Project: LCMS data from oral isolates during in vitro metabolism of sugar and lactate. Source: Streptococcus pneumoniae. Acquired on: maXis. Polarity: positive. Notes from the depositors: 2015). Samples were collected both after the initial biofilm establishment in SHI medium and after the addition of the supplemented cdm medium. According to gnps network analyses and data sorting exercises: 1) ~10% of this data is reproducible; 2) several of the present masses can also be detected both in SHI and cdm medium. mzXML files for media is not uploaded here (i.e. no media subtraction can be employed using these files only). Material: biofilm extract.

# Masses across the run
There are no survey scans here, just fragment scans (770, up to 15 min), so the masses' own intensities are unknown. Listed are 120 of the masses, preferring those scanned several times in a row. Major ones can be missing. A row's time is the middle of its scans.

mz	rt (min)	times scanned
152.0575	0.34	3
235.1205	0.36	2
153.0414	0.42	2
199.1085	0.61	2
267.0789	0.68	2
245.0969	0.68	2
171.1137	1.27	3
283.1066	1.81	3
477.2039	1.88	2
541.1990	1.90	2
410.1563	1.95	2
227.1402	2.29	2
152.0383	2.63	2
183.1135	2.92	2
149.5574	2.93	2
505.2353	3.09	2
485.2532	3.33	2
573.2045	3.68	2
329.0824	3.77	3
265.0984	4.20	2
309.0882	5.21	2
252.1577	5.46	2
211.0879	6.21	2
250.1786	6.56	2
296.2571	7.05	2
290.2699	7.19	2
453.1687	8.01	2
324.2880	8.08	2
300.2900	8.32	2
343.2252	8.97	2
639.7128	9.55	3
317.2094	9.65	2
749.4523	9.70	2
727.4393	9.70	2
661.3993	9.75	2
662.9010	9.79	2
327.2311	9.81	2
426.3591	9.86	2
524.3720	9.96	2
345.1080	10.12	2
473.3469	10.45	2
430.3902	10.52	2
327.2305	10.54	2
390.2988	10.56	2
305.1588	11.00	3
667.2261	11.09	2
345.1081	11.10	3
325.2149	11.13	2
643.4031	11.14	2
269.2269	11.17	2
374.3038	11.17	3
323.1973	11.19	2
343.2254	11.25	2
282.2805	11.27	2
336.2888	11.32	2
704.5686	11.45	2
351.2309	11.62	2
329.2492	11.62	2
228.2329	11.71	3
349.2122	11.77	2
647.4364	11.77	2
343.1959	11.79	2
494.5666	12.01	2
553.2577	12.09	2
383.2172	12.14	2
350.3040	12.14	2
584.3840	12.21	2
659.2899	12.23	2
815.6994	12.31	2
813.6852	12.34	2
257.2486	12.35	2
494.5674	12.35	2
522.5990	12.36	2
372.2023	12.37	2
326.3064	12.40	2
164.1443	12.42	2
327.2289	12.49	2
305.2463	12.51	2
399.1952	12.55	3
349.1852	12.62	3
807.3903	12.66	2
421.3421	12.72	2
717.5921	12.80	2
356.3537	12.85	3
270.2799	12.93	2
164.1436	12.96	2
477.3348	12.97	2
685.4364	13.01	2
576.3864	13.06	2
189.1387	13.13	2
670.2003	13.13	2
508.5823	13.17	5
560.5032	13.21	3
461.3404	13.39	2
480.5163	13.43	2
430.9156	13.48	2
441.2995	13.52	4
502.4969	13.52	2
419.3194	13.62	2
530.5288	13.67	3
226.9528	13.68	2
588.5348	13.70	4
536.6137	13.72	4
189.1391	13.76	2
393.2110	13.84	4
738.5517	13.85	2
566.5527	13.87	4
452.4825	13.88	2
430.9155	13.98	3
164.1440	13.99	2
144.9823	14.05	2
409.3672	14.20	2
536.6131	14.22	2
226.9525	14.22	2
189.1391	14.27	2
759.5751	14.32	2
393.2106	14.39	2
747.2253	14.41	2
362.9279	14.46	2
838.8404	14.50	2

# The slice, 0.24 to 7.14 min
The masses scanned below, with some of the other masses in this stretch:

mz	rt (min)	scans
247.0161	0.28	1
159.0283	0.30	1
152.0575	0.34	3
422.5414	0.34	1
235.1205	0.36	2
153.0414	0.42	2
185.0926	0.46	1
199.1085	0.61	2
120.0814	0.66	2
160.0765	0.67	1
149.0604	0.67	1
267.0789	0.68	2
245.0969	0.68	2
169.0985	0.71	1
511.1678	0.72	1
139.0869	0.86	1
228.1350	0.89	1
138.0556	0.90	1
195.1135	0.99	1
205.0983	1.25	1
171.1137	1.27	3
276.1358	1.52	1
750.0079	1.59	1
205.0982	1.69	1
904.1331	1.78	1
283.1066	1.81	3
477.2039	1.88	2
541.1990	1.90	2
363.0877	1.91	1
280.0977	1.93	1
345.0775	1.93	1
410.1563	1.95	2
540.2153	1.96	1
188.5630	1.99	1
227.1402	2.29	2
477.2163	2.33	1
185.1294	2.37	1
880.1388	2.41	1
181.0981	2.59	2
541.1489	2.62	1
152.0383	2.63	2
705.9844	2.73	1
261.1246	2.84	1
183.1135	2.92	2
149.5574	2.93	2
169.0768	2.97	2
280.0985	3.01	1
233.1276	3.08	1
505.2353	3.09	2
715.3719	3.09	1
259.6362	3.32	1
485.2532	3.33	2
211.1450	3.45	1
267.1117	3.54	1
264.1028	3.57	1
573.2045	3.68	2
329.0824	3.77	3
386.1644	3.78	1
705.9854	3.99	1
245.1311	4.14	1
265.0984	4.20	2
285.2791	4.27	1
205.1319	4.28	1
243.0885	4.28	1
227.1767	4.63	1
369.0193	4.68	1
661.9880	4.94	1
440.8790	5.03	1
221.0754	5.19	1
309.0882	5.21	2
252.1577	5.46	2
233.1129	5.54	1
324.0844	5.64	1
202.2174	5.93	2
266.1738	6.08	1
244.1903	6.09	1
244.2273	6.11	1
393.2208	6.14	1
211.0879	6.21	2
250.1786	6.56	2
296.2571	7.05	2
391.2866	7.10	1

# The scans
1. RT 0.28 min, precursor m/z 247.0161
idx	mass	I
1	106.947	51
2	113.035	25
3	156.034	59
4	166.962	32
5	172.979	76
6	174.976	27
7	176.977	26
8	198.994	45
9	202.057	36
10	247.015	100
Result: Ion formula probably C8H9Cl2N4O+. A better scan would help confirm this. Much of the strong signal is not assigned to this ion.

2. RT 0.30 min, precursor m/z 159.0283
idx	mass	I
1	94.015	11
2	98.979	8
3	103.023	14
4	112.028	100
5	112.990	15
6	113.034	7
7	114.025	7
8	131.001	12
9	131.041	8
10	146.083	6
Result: Ion formula probably C5H4N4NaO+. This ion alone may not settle the call. Much of the strong signal is not assigned to this ion.

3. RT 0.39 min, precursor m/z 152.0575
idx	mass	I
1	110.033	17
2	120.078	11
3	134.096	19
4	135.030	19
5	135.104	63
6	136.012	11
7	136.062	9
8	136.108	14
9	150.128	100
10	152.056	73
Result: Precursor loses NH3 to 135.030. Peaks explained: 135.030 C5H3N4O+, 110.033 C4H4N3O+. The ion is C5H6N5O+. Much of the strong signal is not assigned to this ion.

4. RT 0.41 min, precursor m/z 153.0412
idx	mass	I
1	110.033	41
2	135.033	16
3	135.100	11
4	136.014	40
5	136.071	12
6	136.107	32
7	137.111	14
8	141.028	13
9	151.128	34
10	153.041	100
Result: Precursor loses NH3 to 136.014. Likely formula C5H4N4O2 ([M+H]+, ion C5H5N4O2+).

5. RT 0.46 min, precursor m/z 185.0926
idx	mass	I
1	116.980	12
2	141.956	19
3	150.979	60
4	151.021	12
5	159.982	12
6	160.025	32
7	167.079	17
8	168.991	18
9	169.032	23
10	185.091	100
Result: Precursor loses H2O to 167.079. Ion formula probably C8H13N2O3+. A better scan would help confirm this. Much of the strong signal is not assigned to this ion.

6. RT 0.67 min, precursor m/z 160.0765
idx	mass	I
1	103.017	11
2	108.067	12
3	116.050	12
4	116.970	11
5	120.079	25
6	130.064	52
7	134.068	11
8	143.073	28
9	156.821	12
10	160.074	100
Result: Peaks explained: 130.064 C9H8N+, 116.050 C8H6N+. Likely formula C10H9NO ([M+H]+, ion C10H10NO+).

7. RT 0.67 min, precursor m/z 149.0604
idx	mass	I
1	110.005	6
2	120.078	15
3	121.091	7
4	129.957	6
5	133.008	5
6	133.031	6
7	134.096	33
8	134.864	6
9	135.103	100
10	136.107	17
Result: The ion is C9H9O2+. A better scan would help confirm this. Much of the strong signal is not assigned to this ion.

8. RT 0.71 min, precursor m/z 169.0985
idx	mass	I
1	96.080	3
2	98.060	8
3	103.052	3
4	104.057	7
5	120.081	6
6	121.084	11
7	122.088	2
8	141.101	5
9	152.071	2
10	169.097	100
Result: Precursor loses NH3 to 152.071, CO to 141.101. Ion formula probably C8H13N2O2+. A better scan would help confirm this.

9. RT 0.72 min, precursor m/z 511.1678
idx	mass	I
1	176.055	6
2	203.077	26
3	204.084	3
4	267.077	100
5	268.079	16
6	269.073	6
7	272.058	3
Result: Ion formula probably C20H32N4NaO6S2+. Estimated probability 0.88.

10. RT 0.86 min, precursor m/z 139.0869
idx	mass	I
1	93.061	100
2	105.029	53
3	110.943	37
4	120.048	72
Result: Ion formula probably C7H11N2O+.

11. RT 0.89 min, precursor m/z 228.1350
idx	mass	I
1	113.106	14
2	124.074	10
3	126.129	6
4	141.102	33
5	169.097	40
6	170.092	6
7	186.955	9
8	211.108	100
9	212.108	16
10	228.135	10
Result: Precursor loses NH3 to 211.108. Fragment formulas: 211.108 C10H15N2O3+, 169.097 C8H13N2O2+, 141.102 C7H13N2O+, 113.106 C6H13N2+. Ion formula probably C10H18N3O3+. Estimated probability 0.62.
Chance of each structure for C10H17N3O3 [M+H]+:
- CC(C)CC1NC(=O)C(CC(N)=O)NC1=O, p=0.08
- Cordycedipeptide A, CCC(C)C1NC(=O)C(CC(N)=O)NC1=O, p=0.06
- none of these, p=0.86

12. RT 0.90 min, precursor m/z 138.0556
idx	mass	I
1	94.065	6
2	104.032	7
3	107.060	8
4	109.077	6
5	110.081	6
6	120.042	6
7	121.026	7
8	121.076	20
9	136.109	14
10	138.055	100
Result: Precursor loses CO2 to 94.065. Ion formula probably C7H8NO2+.

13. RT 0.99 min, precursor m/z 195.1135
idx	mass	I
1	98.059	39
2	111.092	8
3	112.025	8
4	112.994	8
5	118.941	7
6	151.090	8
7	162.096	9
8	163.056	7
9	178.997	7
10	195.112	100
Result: Ion formula probably C10H15N2O2+. A better scan would help confirm this.

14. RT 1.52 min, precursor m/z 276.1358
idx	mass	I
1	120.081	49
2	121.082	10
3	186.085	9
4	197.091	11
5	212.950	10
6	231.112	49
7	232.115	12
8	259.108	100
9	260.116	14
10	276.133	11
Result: Precursor loses NH3 to 259.108, CH3NO to 231.112. Fragment formulas: 259.108 C14H15N2O3+, 120.081 C8H10N+. [M+H]+ of C14H17N3O3; a weak lead is Cyclo(S-Phe-S-Gln), NC(=O)CCC1NC(=O)C(Cc2ccccc2)NC1=O or something close to it. Estimated probability 0.59. Class: Carboxylic acids and derivatives.

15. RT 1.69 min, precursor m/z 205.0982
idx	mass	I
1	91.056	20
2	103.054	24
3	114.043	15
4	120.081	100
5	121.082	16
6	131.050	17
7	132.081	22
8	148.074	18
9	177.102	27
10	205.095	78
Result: Precursor loses CO to 177.102. Fragment formulas: 177.102 C10H13N2O+, 120.081 C8H10N+, 103.054 C8H7+. Likely formula C11H12N2O2 ([M+H]+, ion C11H13N2O2+). Estimated probability 0.90.
Chance of each structure:
- Glycyl-phenylalanine, NCC(=O)NC(Cc1ccccc1)C(=O)O as [M+H-H2O]+, p=0.10
- O=C1CNC(=O)C(Cc2ccccc2)N1 as [M+H]+, p=0.06
- none of these, p=0.84

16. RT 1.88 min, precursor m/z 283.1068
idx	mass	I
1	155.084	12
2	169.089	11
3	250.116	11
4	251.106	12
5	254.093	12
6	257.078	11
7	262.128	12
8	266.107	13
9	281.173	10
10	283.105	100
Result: The ion is C14H16N2NaO3+. This ion alone may not settle the call.

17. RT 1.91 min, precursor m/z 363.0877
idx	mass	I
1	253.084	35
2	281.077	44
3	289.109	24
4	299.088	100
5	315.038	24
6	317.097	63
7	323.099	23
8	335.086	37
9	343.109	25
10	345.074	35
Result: Precursor loses H2O to 345.074. Ion formula probably C21H15O6+. A better scan would help confirm this. Much of the strong signal is not assigned to this ion.

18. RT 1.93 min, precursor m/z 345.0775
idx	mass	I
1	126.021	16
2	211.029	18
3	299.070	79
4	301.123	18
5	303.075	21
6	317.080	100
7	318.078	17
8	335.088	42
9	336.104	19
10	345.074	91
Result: Precursor loses CO to 317.080, CH2O2 to 299.070.

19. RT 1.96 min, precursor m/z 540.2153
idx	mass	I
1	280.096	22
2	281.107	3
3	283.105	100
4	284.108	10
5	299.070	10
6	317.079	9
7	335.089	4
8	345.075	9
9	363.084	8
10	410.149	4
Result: Candidate ion formulas, none certain: C31H30N3O6+, score 0.12.

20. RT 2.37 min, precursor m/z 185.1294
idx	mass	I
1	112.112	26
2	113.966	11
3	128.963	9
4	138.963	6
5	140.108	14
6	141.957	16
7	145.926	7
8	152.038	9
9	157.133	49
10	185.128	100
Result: Precursor loses CO to 157.133, CH3NO to 140.108. Assigned ions: 157.133 C8H17N2O+, 112.112 C7H14N+. Ion formula probably C9H17N2O2+. Estimated probability 0.62. Class: Carboxylic acids and derivatives.

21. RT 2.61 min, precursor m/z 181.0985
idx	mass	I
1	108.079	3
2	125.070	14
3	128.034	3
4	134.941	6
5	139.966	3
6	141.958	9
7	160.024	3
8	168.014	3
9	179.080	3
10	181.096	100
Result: Ion formula probably C9H13N2O2+. A better scan would help confirm this.

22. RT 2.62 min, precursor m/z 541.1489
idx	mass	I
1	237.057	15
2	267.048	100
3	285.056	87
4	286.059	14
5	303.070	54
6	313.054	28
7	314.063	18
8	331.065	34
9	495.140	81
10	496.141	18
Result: Precursor loses CH2O2 to 495.140. Candidate ion formulas, none certain: C26H25N2O11+, score 0.16; C23H29N2O11S+, score 0.10.

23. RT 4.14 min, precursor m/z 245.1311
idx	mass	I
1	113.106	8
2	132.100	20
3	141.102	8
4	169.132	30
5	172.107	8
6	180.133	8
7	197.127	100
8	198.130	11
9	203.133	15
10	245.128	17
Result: Precursor loses CH4S to 197.127. Fragments with one fitting formula: 113.106 C6H13N2+. Candidate ion formulas, none certain: C14H17N2O2+, score 0.13.

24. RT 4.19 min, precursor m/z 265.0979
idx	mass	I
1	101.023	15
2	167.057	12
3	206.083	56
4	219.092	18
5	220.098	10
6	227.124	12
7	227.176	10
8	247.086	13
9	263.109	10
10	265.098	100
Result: Precursor loses H2O to 247.086, CH2O2 to 219.092. Fragments: 247.086 C16H11N2O+, 219.092 C15H11N2+. Ion formula probably C16H13N2O2+.

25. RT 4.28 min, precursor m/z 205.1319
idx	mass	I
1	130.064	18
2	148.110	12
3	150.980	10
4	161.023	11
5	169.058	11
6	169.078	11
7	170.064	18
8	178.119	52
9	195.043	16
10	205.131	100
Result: Precursor loses HCN to 178.119. The ion is C10H18N2NaO+. A better scan would help confirm this.

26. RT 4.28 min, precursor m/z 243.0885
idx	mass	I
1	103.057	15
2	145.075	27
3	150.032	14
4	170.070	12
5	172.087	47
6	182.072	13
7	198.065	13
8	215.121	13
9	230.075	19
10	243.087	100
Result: Precursor loses CH3NO to 198.065. [M+H]+ of C12H10N4O2; best candidate, uncertain: lumichrome, Cc1cc2nc3[nH]c(=O)[nH]c(=O)c3nc2cc1C.

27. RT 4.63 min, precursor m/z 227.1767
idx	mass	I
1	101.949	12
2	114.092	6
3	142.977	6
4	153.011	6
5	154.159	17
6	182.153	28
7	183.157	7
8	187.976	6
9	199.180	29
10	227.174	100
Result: Precursor loses CO to 199.180, CH3NO to 182.153. The ion is C12H23N2O2+. A better scan would help confirm this.

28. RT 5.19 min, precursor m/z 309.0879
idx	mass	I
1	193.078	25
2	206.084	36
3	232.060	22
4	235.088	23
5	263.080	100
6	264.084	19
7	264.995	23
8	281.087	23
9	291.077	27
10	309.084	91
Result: Precursor loses H2O to 291.077, CH2O2 to 263.080, C2H2O3 to 235.088. Fragment formulas: 291.077 C17H11N2O3+, 263.080 C16H11N2O2+, 235.088 C15H11N2O+, 232.060 C12H10NO4+, 193.078 C13H9N2+. Likely formula C17H12N2O4 ([M+H]+, ion C17H13N2O4+).

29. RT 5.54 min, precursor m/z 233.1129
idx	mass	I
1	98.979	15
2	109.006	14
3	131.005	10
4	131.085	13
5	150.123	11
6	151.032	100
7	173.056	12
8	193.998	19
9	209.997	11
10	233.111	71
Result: Likely N-Cyclohexyl-1,3-benzothiazol-2-amine, c1ccc2sc(NC3CCCCC3)nc2c1 (C13H16N2S, [M+H]+). A better scan would help confirm this. Estimated probability 0.72.
Chance of each structure for C13H16N2S [M+H]+:
- N-Cyclohexyl-1,3-benzothiazol-2-amine, c1ccc2sc(NC3CCCCC3)nc2c1, p=0.72
- none of these, p=0.28

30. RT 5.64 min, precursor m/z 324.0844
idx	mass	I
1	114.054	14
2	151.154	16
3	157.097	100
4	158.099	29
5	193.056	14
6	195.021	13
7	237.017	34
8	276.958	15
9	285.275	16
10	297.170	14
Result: Candidate ion formulas, none certain: C14H18N3O2S2+, score 0.18.

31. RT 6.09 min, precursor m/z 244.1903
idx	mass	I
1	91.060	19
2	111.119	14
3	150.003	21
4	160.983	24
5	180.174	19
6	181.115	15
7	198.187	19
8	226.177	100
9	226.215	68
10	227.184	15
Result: Precursor loses H2O to 226.177, CH2O2 + H2O to 180.174. The ion is C13H26NO3+. A better scan would help confirm this. Much of the strong signal is not assigned to this ion.

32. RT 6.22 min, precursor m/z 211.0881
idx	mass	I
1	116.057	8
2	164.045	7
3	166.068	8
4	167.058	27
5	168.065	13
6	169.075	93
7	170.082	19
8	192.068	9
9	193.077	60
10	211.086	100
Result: Precursor loses H2O to 193.077, C2H2O to 169.075. Fragments: 193.077 C13H9N2+, 169.075 C11H9N2+. Likely 1-acetyl beta carboline, CC(=O)c1nccc2c1[nH]c1ccccc12 (C13H10N2O, [M+H]+). Estimated probability 0.89.
Chance of each structure for C13H10N2O [M+H]+:
- 1-acetyl beta carboline, CC(=O)c1nccc2c1[nH]c1ccccc12, p=0.89
- none of these, p=0.11

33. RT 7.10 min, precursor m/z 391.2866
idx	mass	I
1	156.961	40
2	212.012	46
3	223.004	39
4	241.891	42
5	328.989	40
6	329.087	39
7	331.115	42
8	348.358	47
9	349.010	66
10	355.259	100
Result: Ion formula probably C24H39O4+. Much of the strong signal is not assigned to this ion.

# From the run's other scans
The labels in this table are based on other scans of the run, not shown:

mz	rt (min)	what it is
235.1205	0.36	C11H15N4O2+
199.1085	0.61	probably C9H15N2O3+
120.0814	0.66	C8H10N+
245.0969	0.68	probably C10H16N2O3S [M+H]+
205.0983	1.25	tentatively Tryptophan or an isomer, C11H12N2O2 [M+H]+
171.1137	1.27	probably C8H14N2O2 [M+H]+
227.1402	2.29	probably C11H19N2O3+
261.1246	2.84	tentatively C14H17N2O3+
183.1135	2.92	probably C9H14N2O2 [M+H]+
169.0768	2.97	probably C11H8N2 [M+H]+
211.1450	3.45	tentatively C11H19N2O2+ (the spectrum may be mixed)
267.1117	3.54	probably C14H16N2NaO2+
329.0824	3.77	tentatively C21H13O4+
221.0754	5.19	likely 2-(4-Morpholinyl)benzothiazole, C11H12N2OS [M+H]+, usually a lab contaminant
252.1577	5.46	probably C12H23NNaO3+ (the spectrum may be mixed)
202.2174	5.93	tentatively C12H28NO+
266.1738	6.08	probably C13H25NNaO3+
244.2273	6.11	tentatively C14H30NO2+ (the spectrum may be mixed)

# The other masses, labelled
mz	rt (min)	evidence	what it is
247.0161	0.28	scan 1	tentatively C8H9Cl2N4O+ (the spectrum may be mixed)
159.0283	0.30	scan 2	tentatively C5H4N4NaO+ (the spectrum may be mixed)
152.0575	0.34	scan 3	probably C5H6N5O+ (the spectrum may be mixed)
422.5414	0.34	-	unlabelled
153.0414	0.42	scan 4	probably C5H4N4O2 [M+H]+
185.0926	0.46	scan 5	tentatively C8H13N2O3+ (the spectrum may be mixed)
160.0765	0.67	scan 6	probably C10H9NO [M+H]+
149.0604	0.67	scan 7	probably C9H9O2+ (the spectrum may be mixed)
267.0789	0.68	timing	probably [M+Na]+ of the molecule that gives 245.0969 (C10H16N2O3S)
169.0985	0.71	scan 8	tentatively C8H13N2O2+
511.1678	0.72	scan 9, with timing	probably [2M+Na]+ of the molecule that gives 245.0969 (C10H16N2O3S)
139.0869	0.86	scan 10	tentatively C7H11N2O+
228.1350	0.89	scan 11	tentatively C10H18N3O3+
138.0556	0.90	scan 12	tentatively C7H8NO2+
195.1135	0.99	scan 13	tentatively C10H15N2O2+
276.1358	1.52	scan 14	tentatively Cyclo(S-Phe-S-Gln) or an isomer, C14H17N3O3 [M+H]+
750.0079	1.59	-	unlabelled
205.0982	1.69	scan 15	probably C11H12N2O2 [M+H]+
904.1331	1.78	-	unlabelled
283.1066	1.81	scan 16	probably C14H16N2NaO3+
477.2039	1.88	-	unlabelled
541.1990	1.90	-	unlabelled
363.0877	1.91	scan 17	tentatively C21H15O6+ (the spectrum may be mixed)
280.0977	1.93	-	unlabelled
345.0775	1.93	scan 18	unlabelled
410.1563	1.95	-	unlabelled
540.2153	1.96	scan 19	unlabelled
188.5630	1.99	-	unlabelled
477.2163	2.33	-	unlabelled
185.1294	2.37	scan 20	tentatively C9H17N2O2+
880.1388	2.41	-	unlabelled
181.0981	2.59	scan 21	tentatively C9H13N2O2+
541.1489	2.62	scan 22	unlabelled
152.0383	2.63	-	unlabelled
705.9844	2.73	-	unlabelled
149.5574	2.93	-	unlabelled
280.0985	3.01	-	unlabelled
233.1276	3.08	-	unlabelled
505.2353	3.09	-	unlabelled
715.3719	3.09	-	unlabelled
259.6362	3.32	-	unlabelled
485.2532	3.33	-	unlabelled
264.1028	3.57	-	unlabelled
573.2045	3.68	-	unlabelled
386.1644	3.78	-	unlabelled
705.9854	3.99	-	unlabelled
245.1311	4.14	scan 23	unlabelled
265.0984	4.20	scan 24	tentatively C16H13N2O2+
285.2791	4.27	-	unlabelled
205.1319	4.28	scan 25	probably C10H18N2NaO+
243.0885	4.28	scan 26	tentatively lumichrome, C12H10N4O2 [M+H]+
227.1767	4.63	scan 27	probably C12H23N2O2+
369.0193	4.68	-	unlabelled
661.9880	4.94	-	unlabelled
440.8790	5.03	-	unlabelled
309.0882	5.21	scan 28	probably C17H12N2O4 [M+H]+
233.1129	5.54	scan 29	likely N-Cyclohexyl-1,3-benzothiazol-2-amine, C13H16N2S [M+H]+, usually a lab contaminant
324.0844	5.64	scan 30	unlabelled
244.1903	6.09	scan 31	probably C13H26NO3+ (the spectrum may be mixed)
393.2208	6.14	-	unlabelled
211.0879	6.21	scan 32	likely 1-acetyl beta carboline, C13H10N2O [M+H]+
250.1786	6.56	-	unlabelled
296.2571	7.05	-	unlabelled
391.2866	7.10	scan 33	tentatively C24H39O4+ (the spectrum may be mixed)

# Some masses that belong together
- At 0.68 min, 3 masses probably come from one molecule, C10H16N2O3S: 245.0969 [M+H]+, 267.0789 [M+Na]+ and 511.1678 [2M+Na]+.